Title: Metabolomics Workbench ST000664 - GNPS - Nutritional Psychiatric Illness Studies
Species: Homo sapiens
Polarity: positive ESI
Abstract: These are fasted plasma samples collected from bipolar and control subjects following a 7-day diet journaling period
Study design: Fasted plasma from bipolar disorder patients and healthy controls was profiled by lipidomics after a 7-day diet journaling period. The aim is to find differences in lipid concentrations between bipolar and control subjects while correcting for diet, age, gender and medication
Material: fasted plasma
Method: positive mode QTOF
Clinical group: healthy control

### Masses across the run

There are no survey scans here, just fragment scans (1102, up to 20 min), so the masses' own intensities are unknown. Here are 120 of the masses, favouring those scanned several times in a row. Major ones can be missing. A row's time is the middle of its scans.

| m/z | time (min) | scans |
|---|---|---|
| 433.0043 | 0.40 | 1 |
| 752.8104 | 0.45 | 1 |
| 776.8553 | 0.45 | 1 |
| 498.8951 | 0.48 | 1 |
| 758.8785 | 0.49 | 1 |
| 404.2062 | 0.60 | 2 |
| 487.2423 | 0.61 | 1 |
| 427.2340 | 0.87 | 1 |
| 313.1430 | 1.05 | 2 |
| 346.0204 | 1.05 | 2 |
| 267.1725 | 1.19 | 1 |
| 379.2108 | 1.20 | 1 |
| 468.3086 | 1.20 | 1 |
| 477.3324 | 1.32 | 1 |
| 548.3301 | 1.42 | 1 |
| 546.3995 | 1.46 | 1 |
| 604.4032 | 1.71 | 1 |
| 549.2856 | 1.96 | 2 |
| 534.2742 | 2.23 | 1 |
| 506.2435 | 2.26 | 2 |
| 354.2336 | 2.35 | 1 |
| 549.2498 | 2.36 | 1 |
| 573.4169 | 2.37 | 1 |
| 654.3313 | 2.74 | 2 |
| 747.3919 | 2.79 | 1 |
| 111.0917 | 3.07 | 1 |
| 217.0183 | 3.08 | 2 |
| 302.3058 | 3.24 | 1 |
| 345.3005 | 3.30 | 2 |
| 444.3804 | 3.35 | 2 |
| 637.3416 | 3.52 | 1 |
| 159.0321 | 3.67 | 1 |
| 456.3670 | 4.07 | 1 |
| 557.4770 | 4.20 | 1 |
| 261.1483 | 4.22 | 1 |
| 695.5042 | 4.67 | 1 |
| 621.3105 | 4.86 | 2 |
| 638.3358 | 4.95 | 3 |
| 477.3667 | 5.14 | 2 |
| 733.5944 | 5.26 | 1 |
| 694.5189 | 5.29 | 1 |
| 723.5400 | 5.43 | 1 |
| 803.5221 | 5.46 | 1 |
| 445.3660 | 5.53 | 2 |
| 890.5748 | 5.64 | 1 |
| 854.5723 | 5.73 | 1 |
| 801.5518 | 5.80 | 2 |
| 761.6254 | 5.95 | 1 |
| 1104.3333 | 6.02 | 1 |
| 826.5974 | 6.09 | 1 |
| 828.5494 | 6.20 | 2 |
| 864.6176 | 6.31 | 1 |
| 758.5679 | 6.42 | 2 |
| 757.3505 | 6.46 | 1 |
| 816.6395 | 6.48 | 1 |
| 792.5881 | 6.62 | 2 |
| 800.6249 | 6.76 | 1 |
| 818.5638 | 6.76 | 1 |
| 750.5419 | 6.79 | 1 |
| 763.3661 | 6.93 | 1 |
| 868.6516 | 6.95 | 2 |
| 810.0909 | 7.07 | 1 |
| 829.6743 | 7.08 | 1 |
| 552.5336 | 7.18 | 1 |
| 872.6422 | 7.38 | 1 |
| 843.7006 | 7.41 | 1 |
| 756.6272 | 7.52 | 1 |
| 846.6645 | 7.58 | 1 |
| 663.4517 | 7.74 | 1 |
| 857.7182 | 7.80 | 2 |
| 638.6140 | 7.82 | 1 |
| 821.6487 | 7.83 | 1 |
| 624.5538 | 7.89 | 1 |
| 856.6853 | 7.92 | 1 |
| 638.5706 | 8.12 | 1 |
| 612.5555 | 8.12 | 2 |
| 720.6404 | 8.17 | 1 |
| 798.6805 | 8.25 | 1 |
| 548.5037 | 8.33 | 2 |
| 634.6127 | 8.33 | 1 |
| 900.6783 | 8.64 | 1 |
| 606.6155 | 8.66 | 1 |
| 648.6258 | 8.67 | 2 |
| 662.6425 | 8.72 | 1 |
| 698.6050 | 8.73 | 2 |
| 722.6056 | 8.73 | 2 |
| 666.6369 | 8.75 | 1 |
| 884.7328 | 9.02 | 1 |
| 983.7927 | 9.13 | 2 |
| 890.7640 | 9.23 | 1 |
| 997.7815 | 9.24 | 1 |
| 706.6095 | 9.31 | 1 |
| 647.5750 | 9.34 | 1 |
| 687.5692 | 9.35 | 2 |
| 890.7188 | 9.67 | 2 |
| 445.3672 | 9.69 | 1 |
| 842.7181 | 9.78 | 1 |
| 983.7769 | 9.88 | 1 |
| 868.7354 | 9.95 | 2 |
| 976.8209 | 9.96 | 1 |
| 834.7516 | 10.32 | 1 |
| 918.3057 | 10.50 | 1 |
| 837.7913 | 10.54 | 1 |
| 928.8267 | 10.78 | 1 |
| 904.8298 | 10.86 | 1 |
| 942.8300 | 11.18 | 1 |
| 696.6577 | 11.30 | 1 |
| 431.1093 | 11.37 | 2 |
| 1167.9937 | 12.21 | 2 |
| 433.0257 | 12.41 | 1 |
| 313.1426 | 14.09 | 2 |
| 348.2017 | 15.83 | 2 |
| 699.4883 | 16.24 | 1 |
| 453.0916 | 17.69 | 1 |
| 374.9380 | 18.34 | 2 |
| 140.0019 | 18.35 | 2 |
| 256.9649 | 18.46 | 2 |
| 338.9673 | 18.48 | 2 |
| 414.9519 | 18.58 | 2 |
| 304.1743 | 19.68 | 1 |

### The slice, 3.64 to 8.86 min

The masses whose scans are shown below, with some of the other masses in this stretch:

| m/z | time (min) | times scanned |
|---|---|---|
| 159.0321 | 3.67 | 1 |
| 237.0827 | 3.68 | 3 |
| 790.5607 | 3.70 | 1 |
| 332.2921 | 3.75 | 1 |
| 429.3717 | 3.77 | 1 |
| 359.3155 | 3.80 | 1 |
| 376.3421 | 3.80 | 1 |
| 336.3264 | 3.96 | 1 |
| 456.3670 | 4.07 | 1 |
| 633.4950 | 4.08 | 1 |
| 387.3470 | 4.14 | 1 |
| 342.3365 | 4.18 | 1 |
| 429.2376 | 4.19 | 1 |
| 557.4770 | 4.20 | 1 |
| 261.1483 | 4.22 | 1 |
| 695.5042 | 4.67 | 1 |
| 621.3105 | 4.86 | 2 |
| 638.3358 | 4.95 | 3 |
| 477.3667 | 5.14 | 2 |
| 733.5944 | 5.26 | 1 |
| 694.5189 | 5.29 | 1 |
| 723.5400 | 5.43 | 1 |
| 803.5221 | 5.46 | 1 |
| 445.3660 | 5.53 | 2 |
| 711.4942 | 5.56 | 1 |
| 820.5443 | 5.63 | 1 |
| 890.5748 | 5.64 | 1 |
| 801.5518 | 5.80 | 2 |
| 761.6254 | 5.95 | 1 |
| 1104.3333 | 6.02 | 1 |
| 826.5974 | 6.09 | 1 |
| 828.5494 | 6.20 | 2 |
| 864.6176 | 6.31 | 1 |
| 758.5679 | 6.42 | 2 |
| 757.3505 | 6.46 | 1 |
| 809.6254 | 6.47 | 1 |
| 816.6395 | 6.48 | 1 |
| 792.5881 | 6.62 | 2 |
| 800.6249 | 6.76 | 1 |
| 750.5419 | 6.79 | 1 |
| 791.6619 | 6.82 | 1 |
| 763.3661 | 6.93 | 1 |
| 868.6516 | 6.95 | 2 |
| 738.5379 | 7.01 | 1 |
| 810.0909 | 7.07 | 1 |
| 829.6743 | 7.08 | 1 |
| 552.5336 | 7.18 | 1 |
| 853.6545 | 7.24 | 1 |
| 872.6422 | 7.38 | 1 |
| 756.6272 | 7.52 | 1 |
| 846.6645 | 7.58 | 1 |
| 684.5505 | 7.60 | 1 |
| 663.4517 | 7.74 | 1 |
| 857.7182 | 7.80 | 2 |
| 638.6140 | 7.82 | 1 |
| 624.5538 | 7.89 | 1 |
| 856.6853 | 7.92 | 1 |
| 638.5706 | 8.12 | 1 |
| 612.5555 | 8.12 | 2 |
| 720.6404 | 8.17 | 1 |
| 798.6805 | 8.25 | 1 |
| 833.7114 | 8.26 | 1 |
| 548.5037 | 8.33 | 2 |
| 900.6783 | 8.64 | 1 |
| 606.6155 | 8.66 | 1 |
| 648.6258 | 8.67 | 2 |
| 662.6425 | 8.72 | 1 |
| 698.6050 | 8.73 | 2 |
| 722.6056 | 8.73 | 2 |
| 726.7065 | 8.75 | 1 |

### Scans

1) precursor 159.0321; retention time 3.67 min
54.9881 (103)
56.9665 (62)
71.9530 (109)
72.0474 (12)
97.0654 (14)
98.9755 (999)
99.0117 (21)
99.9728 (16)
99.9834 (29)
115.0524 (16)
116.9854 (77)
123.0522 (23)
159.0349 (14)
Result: Reads as inorganic or metal-containing ion. (p = 0.80)

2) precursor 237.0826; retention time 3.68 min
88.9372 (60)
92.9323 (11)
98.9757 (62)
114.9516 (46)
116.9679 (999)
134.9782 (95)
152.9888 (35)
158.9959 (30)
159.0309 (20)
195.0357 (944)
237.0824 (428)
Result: Reads as inorganic or metal-containing ion. (p = 0.93)

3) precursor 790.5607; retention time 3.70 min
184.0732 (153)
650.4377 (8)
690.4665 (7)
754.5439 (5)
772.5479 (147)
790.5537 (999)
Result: Tentative composition C42H81NO10P+. (p = 0.90). Class: Glycerophospholipids.
Peaks: 184.0732 C5H15NO4P+; 650.4377 C33H65NO9P+; 690.4665 C36H69NO9P+; 772.5479 C42H79NO9P+ (loss of H2O); 790.5537 C42H81NO10P+ (precursor)

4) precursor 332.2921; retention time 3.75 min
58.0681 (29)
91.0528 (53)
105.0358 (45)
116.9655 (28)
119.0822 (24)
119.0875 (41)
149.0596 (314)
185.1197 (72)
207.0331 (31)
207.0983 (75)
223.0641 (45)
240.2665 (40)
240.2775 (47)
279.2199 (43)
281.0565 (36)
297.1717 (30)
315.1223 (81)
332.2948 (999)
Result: The ion is C20H39NNaO+. This ion alone may not settle the call.

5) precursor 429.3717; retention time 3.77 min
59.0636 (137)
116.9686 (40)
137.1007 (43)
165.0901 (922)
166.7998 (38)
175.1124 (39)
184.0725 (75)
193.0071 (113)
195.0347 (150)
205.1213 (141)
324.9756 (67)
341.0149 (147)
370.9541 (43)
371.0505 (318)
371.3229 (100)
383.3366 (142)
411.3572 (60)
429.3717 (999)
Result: Tentative composition C29H49O2+. A better scan would help confirm this.

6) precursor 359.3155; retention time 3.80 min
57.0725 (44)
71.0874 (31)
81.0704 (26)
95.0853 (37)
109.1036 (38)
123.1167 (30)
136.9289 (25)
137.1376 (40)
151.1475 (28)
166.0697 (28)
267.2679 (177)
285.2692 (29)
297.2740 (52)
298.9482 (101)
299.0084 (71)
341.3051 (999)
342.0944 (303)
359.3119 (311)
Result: A weak lead: MG 18:0, C21H42O4, [M+H]+. A better scan would help confirm this. (p = 0.69).
Peaks: 267.2679 C18H35O+ (loss of C3H8O3); 341.3051 C21H41O3+ (loss of H2O); 359.3119 C21H43O4+ (precursor)

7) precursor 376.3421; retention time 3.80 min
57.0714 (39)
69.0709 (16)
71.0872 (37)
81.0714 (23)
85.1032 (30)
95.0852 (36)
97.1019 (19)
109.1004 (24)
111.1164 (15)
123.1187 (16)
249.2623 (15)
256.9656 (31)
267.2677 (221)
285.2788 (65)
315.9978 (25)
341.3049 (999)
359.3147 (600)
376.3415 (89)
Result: Elutes with scan 6, and the two masses fit one molecule, C21H42O4, as [M+H]+ there and [M+NH4]+ here. That would make the ion C21H46NO4+.
Peaks: 267.2677 C18H35O+; 285.2788 C18H37O2+ (loss of C3H9NO2); 341.3049 C21H41O3+ (loss of H2O + NH3); 359.3147 C21H43O4+ (loss of NH3); 376.3415 C21H46NO4+ (precursor)

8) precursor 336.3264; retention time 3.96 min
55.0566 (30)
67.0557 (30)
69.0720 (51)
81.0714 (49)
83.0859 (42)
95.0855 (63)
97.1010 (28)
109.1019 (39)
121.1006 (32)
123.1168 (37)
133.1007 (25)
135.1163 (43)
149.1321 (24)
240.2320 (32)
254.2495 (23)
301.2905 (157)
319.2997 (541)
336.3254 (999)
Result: The ion is C22H42NO+. (p = 0.99).
Peaks: 83.0859 C6H11+; 95.0855 C7H11+; 97.1010 C7H13+; 109.1019 C8H13+; 121.1006 C9H13+; 123.1168 C9H15+; 133.1007 C10H13+; 135.1163 C10H15+; 149.1321 C11H17+; 240.2320 C15H30NO+ (loss of C7H12); 254.2495 C16H32NO+ (loss of C6H10); 301.2905 C22H37+ (loss of H2O + NH3); 319.2997 C22H39O+ (loss of NH3); 336.3254 C22H42NO+ (precursor)

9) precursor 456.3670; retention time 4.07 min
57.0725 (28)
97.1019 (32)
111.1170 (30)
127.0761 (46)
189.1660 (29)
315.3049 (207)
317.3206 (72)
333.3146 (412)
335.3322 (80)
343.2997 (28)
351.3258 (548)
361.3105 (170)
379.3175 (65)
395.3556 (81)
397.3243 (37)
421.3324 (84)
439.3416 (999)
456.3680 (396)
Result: The ion is C26H50NO5+. (p = 0.99). Class: Fatty Acyls.
Peaks: 127.0761 C7H11O2+; 315.3049 C23H39+; 317.3206 C23H41+; 333.3146 C23H41O+; 335.3322 C23H43O+; 351.3258 C23H43O2+; 361.3105 C24H41O2+; 421.3324 C26H45O4+ (loss of H2O + NH3); 439.3416 C26H47O5+ (loss of NH3); 456.3680 C26H50NO5+ (precursor)

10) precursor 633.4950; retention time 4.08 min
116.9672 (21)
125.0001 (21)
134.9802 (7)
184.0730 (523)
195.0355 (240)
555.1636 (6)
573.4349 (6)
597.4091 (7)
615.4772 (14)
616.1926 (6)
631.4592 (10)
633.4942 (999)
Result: sphingomyelin; SM 29:1;O2; C34H69N2O6P; [M+H]+. Only the total of carbons and double bonds is known.
Peaks: 125.0001 C2H6O4P+; 184.0730 C5H15NO4P+; 633.4942 C34H70N2O6P+ (precursor)

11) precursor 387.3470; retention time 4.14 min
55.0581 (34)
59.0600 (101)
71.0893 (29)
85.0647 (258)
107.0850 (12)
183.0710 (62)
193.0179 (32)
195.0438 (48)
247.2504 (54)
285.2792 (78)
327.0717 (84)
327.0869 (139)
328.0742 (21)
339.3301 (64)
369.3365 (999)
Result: Ion C23H47O4+, likely [M+H]+ of C23H46O4; structure open. (p = 0.96). Class: Fatty Acyls.
Candidates for C23H46O4 [M+H]+, with the chance of each: [3-hydroxy-2-(hydroxymethyl)-2-methylpropyl] octadecanoate, CCCCCCCCCCCCCCCCCC(=O)OCC(C)(CO)CO, p=36%; something else, p=64%
Peaks: 85.0647 C5H9O+; 285.2792 C18H37O2+; 369.3365 C23H45O3+ (loss of H2O)

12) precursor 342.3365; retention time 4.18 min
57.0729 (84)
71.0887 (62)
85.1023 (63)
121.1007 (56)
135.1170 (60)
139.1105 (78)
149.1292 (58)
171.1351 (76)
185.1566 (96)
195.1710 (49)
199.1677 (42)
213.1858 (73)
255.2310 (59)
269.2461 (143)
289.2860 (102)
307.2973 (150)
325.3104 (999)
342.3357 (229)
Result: The ion is C21H44NO2+. (p = 0.99).
Candidates for C21H40O2 [M+NH4]+, with the chance of each: 10-[(1R,2S)-2-octylcyclopropyl]decanoic acid, CCCCCCCCC1CC1CCCCCCCCCC(=O)O, p=10%; something else, p=90%
Peaks: 85.1023 C6H13+; 121.1007 C9H13+; 135.1170 C10H15+; 213.1858 C13H25O2+; 255.2310 C16H31O2+ (loss of C5H13N); 269.2461 C17H33O2+ (loss of C4H11N); 307.2973 C21H39O+ (loss of H2O + NH3); 325.3104 C21H41O2+ (loss of NH3); 342.3357 C21H44NO2+ (precursor)

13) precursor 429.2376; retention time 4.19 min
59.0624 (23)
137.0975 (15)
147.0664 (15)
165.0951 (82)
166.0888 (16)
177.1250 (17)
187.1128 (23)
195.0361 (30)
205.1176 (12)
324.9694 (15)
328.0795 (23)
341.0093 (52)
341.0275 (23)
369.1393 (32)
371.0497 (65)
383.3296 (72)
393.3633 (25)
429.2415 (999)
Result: Tentative composition C24H38KO4+. This ion alone may not settle the call.

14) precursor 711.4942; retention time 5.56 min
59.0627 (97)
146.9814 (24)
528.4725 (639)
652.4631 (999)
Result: Tentative composition C42H67N2O7+. This ion alone may not settle the call. (p = 0.70).
Peaks: 652.4631 C40H62NO6+ (loss of C2H5NO)

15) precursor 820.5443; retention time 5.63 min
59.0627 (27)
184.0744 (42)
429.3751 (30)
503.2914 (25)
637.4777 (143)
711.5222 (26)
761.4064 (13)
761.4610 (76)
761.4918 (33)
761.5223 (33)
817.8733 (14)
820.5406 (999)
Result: Ion C44H80NNaO9P+, likely [M+Na]+ of C44H80NO9P; structure open. (p = 0.72).
Peaks: 429.3751 C29H49O2+; 503.2914 C27H45NaO5P+; 820.5406 C44H80NNaO9P+ (precursor)

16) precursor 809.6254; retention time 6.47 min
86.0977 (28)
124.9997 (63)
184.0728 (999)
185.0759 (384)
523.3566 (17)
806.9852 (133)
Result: Tentative composition C47H87NO7P+.

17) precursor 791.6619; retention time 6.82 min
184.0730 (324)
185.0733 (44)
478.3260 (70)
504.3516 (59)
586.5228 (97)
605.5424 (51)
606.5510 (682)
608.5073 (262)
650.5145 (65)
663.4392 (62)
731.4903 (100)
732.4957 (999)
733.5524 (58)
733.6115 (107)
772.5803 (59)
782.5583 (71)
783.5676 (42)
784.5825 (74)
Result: Tentative composition C44H92N2O7P+.

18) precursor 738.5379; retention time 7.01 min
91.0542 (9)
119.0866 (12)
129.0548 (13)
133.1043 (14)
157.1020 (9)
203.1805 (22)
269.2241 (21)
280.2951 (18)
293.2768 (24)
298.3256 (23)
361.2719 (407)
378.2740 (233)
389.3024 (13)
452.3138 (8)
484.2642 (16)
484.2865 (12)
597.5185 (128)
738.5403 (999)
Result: The ion is C42H77NO7P+. (p = 1.00). Class: Glycerophospholipids.
Peaks: 203.1805 C15H23+; 361.2719 C23H37O3+; 738.5403 C42H77NO7P+ (precursor)

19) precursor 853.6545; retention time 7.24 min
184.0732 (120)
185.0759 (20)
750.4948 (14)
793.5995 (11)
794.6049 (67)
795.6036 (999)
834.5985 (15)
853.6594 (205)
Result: Tentative composition C49H91NO8P+. The selected precursor is its M+1 isotope peak.

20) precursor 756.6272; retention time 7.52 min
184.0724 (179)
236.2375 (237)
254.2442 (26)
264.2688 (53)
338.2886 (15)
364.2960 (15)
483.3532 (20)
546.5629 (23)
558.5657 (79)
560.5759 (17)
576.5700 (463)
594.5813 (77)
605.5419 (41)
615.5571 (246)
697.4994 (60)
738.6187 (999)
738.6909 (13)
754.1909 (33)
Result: The ion is C44H86NO8+. (p = 1.00). Class: Sphingolipids.
Peaks: 236.2375 C16H30N+; 264.2688 C18H34N+; 558.5657 C38H72NO+; 576.5700 C38H74NO2+; 594.5813 C38H76NO3+; 615.5571 C37H75O6+

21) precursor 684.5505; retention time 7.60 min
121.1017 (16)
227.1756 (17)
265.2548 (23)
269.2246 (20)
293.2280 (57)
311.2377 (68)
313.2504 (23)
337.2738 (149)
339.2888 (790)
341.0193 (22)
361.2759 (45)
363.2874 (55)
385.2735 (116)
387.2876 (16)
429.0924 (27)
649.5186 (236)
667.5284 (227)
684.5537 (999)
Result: diacylglycerol; DG 40:7; C43H70O5; [M+NH4]+.
Peaks: 293.2280 C22H29+; 311.2377 C22H31O+; 337.2738 C21H37O3+; 339.2888 C21H39O3+; 361.2759 C23H37O3+; 363.2874 C23H39O3+; 385.2735 C25H37O3+; 649.5186 C43H69O4+ (loss of H2O + NH3); 667.5284 C43H71O5+ (loss of NH3); 684.5537 C43H74NO5+ (precursor)

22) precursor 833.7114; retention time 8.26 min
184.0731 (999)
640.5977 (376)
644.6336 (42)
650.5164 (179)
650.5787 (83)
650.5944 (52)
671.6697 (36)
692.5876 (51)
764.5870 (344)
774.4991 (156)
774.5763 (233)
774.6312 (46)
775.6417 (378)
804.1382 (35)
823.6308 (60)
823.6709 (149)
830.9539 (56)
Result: Tentative composition C47H98N2O7P+. A better scan would help confirm this. (p = 0.71).
Peaks: 184.0731 C5H15NO4P+; 650.5164 C35H73NO7P+

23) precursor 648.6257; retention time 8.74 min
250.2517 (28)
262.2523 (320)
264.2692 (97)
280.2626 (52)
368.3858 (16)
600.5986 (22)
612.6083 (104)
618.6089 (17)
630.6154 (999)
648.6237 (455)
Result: The ion is C42H82NO3+. (p = 1.00). Class: Sphingolipids.
Peaks: 262.2523 C18H32N+; 264.2692 C18H34N+; 280.2626 C18H34NO+; 612.6083 C42H78NO+ (loss of 2 H2O); 630.6154 C42H80NO2+ (loss of H2O); 648.6237 C42H82NO3+ (precursor)

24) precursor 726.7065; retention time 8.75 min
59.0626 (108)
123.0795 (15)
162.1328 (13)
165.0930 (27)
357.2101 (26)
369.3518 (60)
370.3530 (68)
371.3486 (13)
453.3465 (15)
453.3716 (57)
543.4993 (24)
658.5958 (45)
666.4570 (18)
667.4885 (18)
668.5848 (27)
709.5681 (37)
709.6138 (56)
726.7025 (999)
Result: The ion is best explained as C49H92NO2+.
Peaks: 123.0795 C8H11O+; 369.3518 C27H45+

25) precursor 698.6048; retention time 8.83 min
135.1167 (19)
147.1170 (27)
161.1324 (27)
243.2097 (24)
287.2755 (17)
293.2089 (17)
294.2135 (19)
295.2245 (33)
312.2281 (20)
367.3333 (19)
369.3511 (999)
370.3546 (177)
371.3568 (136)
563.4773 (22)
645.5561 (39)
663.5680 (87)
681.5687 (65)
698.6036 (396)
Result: Ion C45H80NO4+, likely [M+NH4]+ of C45H76O4; structure open. (p = 0.93). Class: Steroids and steroid derivatives.
Peaks: 369.3511 C27H45+; 663.5680 C45H75O3+ (loss of H2O + NH3); 698.6036 C45H80NO4+ (precursor)

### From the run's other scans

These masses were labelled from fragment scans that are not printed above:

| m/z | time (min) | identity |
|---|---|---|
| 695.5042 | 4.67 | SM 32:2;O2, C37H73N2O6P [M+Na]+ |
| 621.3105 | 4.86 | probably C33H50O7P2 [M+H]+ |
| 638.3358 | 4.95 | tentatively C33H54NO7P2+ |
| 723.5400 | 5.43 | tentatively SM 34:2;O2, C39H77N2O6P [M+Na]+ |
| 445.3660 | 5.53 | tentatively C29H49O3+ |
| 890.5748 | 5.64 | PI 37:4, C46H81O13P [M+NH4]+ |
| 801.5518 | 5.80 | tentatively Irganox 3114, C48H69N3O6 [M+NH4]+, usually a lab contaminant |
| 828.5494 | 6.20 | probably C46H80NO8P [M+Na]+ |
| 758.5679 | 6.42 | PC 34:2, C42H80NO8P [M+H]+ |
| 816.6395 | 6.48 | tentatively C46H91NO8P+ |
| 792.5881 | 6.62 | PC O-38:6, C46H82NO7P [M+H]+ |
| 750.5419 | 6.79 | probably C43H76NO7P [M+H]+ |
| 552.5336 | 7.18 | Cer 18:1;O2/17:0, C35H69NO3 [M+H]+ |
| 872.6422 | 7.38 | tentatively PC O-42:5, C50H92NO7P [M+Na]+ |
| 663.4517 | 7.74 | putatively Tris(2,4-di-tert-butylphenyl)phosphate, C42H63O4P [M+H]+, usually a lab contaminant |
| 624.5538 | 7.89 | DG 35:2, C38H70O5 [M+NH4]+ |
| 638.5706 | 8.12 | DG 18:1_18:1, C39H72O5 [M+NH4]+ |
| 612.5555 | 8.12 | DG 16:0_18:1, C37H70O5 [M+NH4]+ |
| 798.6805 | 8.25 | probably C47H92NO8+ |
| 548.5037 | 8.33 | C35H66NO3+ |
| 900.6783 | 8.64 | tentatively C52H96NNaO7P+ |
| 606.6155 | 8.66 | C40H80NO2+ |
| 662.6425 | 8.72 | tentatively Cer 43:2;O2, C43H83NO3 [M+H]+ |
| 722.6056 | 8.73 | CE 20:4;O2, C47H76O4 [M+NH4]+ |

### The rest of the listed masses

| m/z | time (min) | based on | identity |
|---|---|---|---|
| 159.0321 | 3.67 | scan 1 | probably an inorganic or metal-containing ion |
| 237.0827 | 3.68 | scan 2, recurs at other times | probably an inorganic or metal-containing ion (perhaps background, or a peak's tail) |
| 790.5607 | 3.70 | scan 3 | tentatively C42H81NO10P+ |
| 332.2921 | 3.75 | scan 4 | probably C20H39NNaO+ |
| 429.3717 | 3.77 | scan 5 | tentatively C29H49O2+ |
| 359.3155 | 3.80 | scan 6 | tentatively MG 18:0, C21H42O4 [M+H]+ |
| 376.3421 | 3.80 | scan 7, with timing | probably [M+NH4]+ of the molecule that gives 359.3155 (tentatively MG 18:0) |
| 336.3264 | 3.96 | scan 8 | C22H42NO+ |
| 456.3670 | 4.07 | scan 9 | C26H50NO5+ |
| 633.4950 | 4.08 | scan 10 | SM 29:1;O2, C34H69N2O6P [M+H]+ |
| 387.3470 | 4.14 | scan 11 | probably C23H46O4 [M+H]+ |
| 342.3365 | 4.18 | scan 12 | C21H44NO2+ |
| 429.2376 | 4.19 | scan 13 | tentatively C24H38KO4+ |
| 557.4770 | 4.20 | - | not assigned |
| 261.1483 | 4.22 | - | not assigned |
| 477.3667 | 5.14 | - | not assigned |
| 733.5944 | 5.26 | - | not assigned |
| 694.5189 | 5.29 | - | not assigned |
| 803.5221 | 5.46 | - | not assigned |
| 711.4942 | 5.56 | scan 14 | tentatively C42H67N2O7+ |
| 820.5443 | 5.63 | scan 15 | probably C44H80NO9P [M+Na]+ |
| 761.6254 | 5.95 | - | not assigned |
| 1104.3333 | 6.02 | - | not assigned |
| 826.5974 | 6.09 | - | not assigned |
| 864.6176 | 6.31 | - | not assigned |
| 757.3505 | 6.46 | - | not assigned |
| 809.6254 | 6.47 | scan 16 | perhaps an isotope peak of C47H87NO7P+ |
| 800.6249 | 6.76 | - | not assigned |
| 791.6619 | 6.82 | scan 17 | tentatively C44H92N2O7P+ |
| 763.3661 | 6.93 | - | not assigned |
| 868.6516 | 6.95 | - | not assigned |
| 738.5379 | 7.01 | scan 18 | C42H77NO7P+ |
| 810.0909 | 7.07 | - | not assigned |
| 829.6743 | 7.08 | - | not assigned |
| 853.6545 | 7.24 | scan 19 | perhaps an isotope peak of C49H91NO8P+ |
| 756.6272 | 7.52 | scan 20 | C44H86NO8+ |
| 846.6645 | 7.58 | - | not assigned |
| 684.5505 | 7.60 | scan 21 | DG 40:7, C43H70O5 [M+NH4]+ |
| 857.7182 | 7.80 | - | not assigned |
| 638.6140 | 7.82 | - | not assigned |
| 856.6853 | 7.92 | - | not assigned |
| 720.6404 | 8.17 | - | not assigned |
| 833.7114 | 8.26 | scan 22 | tentatively C47H98N2O7P+ |
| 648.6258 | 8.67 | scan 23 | C42H82NO3+ |
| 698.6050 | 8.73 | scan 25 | probably C45H76O4 [M+NH4]+ |
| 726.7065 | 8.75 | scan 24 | C49H92NO2+ |

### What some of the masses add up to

- At 3.80 min, 2 masses probably come from one molecule, tentatively MG 18:0 (C21H42O4): 359.3155 [M+H]+ and 376.3421 [M+NH4]+.